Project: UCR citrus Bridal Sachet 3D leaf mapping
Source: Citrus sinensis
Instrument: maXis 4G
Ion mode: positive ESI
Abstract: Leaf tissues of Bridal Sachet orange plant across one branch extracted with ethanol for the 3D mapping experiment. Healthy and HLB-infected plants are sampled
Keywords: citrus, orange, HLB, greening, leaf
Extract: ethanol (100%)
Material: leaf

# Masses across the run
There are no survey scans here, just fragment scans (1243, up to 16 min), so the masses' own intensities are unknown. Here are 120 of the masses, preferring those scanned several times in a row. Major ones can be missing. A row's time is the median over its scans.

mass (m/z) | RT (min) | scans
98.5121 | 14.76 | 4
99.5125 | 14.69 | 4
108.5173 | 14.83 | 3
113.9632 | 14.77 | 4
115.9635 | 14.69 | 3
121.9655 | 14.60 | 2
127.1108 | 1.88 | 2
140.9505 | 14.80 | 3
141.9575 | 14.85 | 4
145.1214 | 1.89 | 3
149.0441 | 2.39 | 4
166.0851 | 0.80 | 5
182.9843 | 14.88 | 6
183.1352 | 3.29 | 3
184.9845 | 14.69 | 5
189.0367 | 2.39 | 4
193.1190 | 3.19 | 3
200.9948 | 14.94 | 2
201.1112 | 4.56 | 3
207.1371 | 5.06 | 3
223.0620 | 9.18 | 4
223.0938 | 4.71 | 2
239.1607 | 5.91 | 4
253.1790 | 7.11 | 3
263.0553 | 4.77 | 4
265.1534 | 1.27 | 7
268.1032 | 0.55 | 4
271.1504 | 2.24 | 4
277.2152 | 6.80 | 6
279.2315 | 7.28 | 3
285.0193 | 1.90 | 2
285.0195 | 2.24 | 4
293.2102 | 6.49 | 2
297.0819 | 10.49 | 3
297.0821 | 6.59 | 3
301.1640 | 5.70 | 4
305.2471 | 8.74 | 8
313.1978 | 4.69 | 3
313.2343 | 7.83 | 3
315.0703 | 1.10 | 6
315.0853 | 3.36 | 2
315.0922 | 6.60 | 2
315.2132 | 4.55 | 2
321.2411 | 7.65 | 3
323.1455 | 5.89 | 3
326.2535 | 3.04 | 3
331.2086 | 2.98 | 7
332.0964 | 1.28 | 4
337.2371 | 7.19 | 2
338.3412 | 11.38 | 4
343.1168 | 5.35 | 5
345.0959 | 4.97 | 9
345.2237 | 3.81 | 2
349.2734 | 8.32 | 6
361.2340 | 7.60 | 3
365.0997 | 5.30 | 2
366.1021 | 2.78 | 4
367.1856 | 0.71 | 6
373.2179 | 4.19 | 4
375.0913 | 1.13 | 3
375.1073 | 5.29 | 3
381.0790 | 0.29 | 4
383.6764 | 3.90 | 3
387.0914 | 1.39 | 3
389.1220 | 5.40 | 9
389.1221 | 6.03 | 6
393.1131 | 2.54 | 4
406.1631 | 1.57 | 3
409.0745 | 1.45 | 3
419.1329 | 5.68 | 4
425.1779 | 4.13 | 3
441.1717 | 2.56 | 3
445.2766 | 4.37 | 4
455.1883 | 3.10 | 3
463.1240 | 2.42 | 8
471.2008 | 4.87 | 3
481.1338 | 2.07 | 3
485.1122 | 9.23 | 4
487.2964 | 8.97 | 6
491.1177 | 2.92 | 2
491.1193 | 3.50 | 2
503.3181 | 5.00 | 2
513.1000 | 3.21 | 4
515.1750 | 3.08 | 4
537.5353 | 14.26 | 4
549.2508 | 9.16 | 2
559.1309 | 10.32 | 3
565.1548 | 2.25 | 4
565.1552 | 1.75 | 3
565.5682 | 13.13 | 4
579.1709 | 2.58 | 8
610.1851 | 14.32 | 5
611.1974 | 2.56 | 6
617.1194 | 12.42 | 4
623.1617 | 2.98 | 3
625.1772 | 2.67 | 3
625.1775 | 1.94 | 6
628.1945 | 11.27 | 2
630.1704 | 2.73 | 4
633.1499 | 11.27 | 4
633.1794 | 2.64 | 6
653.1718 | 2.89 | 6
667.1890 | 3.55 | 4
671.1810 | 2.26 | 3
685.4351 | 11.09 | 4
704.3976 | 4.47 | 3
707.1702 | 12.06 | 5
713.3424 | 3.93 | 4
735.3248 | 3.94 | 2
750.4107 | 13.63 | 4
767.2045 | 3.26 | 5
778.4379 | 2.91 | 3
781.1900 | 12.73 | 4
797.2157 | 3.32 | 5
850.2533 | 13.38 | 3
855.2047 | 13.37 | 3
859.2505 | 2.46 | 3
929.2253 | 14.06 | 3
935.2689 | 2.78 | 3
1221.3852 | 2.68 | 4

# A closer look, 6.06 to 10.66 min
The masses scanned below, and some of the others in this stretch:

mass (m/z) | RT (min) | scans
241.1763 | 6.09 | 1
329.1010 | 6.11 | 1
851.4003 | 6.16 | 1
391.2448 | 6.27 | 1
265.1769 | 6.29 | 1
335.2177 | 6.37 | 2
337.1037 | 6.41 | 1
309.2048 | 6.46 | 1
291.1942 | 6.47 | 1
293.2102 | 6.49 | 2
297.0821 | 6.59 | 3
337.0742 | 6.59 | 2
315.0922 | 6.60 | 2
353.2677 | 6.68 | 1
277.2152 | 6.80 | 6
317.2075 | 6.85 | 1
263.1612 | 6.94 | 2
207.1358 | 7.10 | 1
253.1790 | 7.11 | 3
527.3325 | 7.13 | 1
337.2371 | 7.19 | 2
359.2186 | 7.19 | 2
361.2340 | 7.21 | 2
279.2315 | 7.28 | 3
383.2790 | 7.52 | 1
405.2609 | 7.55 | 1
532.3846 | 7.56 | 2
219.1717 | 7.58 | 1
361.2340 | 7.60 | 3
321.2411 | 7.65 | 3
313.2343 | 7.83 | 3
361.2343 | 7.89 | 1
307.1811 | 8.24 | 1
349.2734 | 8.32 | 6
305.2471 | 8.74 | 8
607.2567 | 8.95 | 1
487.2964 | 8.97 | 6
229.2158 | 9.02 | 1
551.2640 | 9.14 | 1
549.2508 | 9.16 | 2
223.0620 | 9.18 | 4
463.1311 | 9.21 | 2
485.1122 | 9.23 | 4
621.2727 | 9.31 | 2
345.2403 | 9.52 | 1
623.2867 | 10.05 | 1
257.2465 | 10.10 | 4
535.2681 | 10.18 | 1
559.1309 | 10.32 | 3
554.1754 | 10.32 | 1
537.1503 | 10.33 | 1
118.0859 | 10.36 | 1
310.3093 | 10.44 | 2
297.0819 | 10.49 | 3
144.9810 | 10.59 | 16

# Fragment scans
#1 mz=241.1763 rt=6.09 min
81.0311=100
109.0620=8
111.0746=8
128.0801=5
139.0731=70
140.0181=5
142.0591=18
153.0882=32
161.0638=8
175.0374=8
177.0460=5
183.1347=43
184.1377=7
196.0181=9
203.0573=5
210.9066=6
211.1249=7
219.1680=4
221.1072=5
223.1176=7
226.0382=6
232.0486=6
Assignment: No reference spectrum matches. Formula: undetermined.

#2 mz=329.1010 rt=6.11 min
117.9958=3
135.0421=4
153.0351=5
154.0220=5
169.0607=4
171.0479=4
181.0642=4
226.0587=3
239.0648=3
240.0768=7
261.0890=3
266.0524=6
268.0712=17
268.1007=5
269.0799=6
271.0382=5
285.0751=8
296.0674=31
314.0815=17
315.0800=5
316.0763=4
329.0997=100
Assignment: Likely formula C18H16O6 ([M+H]+, ion C18H17O6+).
Peak formulas, by exact mass:
  135.0421: C8H7O2+
  181.0642: C13H9O+
  269.0799: C16H13O4+ (loss of C2H4O2)
  285.0751: C16H13O5+ (loss of C2H4O)
  329.0997: precursor

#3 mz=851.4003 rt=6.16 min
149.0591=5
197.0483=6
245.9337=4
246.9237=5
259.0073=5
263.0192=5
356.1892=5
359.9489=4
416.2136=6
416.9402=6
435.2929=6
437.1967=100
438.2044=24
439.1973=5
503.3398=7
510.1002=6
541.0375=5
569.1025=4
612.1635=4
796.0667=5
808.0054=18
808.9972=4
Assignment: Best ion formula, uncertain: C48H60NaO12+. This scan alone may not settle the call.
Peak formulas, by exact mass:
  149.0591: C9H9O2+
  263.0192: C12H7O7+
  435.2929: C22H43O8+
  503.3398: C30H47O6+
  541.0375: C26H14NaO12+
  569.1025: C29H22NaO11+

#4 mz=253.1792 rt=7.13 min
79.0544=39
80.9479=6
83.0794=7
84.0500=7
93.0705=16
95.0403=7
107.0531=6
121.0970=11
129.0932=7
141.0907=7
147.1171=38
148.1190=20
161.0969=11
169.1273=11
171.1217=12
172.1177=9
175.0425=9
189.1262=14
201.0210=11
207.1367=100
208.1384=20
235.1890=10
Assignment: The ion is C15H25O3+.
Peak formulas, by exact mass:
  79.0544: C6H7+
  93.0705: C7H9+
  141.0907: C8H13O2+
  147.1171: C11H15+
  189.1262: C13H17O+
  207.1367: C13H19O2+ (loss of C2H6O)
Candidates for C15H24O3 [M+H]+, with the chance of each:
  CCCCCC1=CC(=CC(=O)OCC)CCCO1 (9%)
  CCCC1CC(C)=CCC1(C(C)=O)C(=O)OCC (3%)
  not listed (88%)

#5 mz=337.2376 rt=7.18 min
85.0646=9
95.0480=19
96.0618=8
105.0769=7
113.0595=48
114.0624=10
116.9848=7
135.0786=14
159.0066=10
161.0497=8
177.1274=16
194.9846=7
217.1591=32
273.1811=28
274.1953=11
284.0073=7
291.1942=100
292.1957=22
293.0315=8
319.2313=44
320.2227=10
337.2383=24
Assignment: The ion is C20H33O4+.
Peak formulas, by exact mass:
  85.0646: C5H9O+
  95.0480: C6H7O+
  113.0595: C6H9O2+
  135.0786: C9H11O+
  177.1274: C12H17O+
  217.1591: C15H21O+
  291.1942: C18H27O3+ (loss of C2H6O)

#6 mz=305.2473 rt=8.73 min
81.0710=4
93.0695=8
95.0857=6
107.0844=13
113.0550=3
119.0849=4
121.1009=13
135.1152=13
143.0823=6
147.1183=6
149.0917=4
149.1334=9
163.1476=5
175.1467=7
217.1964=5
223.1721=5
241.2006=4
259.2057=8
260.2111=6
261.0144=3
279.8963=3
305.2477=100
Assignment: The ion is C20H33O2+.
Peak formulas, by exact mass:
  81.0710: C6H9+
  93.0695: C7H9+
  95.0857: C7H11+
  107.0844: C8H11+
  119.0849: C9H11+
  121.1009: C9H13+
  135.1152: C10H15+
  149.1334: C11H17+
  163.1476: C12H19+
  175.1467: C13H19+
  217.1964: C16H25+ (loss of C4H8O2)
  259.2057: C18H27O+ (loss of C2H6O)
  305.2477: precursor

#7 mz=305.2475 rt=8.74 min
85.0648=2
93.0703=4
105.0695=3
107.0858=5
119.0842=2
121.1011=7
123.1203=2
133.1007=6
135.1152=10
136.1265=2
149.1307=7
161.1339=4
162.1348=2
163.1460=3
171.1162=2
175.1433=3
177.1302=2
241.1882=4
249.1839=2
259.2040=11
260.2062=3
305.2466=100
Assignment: The ion is C20H33O2+.
Peak formulas, by exact mass:
  85.0648: C5H9O+
  93.0703: C7H9+
  105.0695: C8H9+
  107.0858: C8H11+
  119.0842: C9H11+
  121.1011: C9H13+
  133.1007: C10H13+
  135.1152: C10H15+
  149.1307: C11H17+
  163.1460: C12H19+
  249.1839: C16H25O2+ (loss of C4H8)
  259.2040: C18H27O+ (loss of C2H6O)
  305.2466: precursor

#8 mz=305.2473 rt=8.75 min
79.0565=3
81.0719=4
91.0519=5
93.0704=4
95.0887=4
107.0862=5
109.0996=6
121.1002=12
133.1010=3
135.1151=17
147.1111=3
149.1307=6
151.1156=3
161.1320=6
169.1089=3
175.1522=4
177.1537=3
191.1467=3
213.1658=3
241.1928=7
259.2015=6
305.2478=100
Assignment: The ion is C20H33O2+.
Peak formulas, by exact mass:
  93.0704: C7H9+
  107.0862: C8H11+
  109.0996: C8H13+
  121.1002: C9H13+
  133.1010: C10H13+
  135.1151: C10H15+
  149.1307: C11H17+
  161.1320: C12H17+
  241.1928: C18H25+
  305.2478: precursor

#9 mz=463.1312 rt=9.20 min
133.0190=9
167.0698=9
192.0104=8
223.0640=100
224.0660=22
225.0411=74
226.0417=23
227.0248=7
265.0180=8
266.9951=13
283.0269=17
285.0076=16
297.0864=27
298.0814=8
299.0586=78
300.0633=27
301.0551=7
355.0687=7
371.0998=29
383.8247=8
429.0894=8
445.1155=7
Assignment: Reads as siloxane background ion.

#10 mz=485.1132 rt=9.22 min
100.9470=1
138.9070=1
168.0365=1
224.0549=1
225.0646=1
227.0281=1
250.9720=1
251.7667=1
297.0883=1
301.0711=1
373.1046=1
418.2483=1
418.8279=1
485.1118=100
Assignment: Best ion formula, uncertain: C23H21F3N2NaO3S+. This ion alone may not settle the call.

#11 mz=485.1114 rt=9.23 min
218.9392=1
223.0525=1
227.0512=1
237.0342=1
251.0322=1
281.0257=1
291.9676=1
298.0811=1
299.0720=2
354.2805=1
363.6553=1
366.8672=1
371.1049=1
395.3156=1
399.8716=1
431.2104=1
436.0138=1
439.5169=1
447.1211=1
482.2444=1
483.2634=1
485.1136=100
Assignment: Best ion formula, uncertain: C23H21F3N2NaO3S+. This ion alone may not settle the call.

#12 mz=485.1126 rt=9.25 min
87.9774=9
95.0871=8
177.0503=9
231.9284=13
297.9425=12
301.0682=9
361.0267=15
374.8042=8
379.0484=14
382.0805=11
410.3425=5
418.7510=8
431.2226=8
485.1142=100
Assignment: The ion is C23H21F3N2NaO3S+. This ion alone may not settle the call.

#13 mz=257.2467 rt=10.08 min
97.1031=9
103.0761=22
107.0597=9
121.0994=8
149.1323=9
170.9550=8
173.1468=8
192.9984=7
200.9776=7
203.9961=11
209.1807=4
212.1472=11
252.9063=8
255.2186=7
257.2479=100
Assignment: Best ion formula, uncertain: C16H33O2+.

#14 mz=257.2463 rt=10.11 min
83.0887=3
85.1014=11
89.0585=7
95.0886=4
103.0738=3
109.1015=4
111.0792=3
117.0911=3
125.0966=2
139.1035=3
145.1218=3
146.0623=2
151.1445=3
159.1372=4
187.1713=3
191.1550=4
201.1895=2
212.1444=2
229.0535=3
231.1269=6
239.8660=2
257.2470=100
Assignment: Likely formula C16H32O2 ([M+H]+, ion C16H33O2+).

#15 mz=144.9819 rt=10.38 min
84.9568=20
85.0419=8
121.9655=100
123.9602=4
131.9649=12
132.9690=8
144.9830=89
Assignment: Reads as inorganic or metal-containing ion.

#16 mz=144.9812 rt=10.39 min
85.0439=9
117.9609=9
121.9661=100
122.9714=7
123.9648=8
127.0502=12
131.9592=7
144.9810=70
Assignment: Reads as inorganic or metal-containing ion.

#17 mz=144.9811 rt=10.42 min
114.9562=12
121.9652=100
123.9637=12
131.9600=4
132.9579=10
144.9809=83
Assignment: Best ion formula, uncertain: C2H7ClO3P+. This scan alone may not settle the call. Some main peaks are unassigned, so the spectrum may be mixed.

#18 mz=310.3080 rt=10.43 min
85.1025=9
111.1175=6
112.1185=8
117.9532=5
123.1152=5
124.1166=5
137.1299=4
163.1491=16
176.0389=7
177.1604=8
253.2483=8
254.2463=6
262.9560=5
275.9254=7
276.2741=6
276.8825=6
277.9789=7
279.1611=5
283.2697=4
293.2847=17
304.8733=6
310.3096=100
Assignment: Best ion formula, uncertain: C20H40NO+. This scan alone may not settle the call.

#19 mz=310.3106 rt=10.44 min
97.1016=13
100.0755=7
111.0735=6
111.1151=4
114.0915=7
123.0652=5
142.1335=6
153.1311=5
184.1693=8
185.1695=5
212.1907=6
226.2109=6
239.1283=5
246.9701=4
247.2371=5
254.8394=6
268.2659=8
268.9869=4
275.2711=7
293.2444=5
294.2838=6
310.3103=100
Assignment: Best ion formula, uncertain: C20H40NO+.

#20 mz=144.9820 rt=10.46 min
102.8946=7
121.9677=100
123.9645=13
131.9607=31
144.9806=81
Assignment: Reads as inorganic or metal-containing ion.

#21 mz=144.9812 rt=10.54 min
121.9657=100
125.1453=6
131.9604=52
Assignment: Best ion formula, uncertain: C2H7ClO3P+. Some main peaks are unassigned, so the spectrum may be mixed.

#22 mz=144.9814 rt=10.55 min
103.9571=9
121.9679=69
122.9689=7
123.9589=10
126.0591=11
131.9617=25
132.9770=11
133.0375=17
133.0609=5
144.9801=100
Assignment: Reads as inorganic or metal-containing ion.

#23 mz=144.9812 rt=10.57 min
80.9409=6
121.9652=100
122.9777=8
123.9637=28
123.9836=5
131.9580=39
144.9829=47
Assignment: Reads as inorganic or metal-containing ion.

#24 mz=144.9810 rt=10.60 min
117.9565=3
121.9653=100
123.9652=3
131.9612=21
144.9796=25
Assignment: Reads as inorganic or metal-containing ion.

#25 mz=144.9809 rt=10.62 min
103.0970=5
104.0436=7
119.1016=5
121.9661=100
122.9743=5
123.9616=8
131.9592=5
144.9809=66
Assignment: Reads as inorganic or metal-containing ion.

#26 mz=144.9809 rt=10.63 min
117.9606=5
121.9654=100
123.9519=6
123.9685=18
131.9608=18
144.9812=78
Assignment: Best ion formula, uncertain: C2H7ClO3P+. This scan alone may not settle the call. Some main peaks are unassigned, so the spectrum may be mixed.

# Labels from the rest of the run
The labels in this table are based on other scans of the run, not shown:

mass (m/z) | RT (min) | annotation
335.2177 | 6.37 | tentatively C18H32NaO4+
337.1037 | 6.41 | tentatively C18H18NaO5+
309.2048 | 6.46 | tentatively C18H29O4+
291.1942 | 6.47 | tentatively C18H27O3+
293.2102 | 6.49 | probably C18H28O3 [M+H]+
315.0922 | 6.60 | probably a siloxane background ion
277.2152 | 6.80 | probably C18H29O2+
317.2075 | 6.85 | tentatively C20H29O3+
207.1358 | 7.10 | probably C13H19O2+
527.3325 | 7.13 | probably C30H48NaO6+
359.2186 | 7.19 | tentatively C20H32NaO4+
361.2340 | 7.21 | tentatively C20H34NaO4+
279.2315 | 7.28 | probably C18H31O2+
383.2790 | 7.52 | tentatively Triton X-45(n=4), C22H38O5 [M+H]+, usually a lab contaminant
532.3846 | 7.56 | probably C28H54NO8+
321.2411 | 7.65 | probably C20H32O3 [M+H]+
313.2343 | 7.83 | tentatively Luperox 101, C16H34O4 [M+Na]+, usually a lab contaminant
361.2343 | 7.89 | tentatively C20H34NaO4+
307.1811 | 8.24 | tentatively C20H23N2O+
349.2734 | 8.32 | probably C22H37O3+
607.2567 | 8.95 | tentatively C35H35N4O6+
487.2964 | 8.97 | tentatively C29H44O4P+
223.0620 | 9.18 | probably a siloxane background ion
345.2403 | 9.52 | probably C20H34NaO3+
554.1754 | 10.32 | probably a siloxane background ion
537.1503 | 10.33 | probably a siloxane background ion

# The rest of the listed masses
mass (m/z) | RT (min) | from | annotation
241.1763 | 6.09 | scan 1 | unknown
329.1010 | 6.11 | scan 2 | probably C18H16O6 [M+H]+
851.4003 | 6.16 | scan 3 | tentatively C48H60NaO12+
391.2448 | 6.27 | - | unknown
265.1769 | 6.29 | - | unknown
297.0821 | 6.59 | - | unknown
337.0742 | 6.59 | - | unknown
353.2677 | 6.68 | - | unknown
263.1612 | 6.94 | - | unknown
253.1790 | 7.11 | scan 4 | C15H25O3+
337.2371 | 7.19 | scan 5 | C20H33O4+
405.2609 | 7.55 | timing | probably [M+Na]+ of the molecule that gives 383.2790 (tentatively Triton X-45(n=4)), usually a lab contaminant
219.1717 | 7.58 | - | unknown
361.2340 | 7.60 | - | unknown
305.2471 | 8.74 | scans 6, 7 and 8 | C20H33O2+
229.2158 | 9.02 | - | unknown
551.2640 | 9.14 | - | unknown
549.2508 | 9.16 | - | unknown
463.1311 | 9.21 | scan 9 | probably a siloxane background ion
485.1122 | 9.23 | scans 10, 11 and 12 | tentatively C23H21F3N2NaO3S+
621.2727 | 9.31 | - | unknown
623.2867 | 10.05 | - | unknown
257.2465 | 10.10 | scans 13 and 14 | probably C16H32O2 [M+H]+
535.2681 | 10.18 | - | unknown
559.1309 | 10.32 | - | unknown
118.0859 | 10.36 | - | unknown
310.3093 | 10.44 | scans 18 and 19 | tentatively C20H40NO+
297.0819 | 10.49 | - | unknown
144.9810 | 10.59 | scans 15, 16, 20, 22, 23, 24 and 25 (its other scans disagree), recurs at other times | probably an inorganic or metal-containing ion (perhaps background, or a peak's tail)

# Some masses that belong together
- At 7.52 min, 2 masses probably come from one molecule, tentatively Triton X-45(n=4) (C22H38O5), usually a lab contaminant: 383.2790 [M+H]+ and 405.2609 [M+Na]+.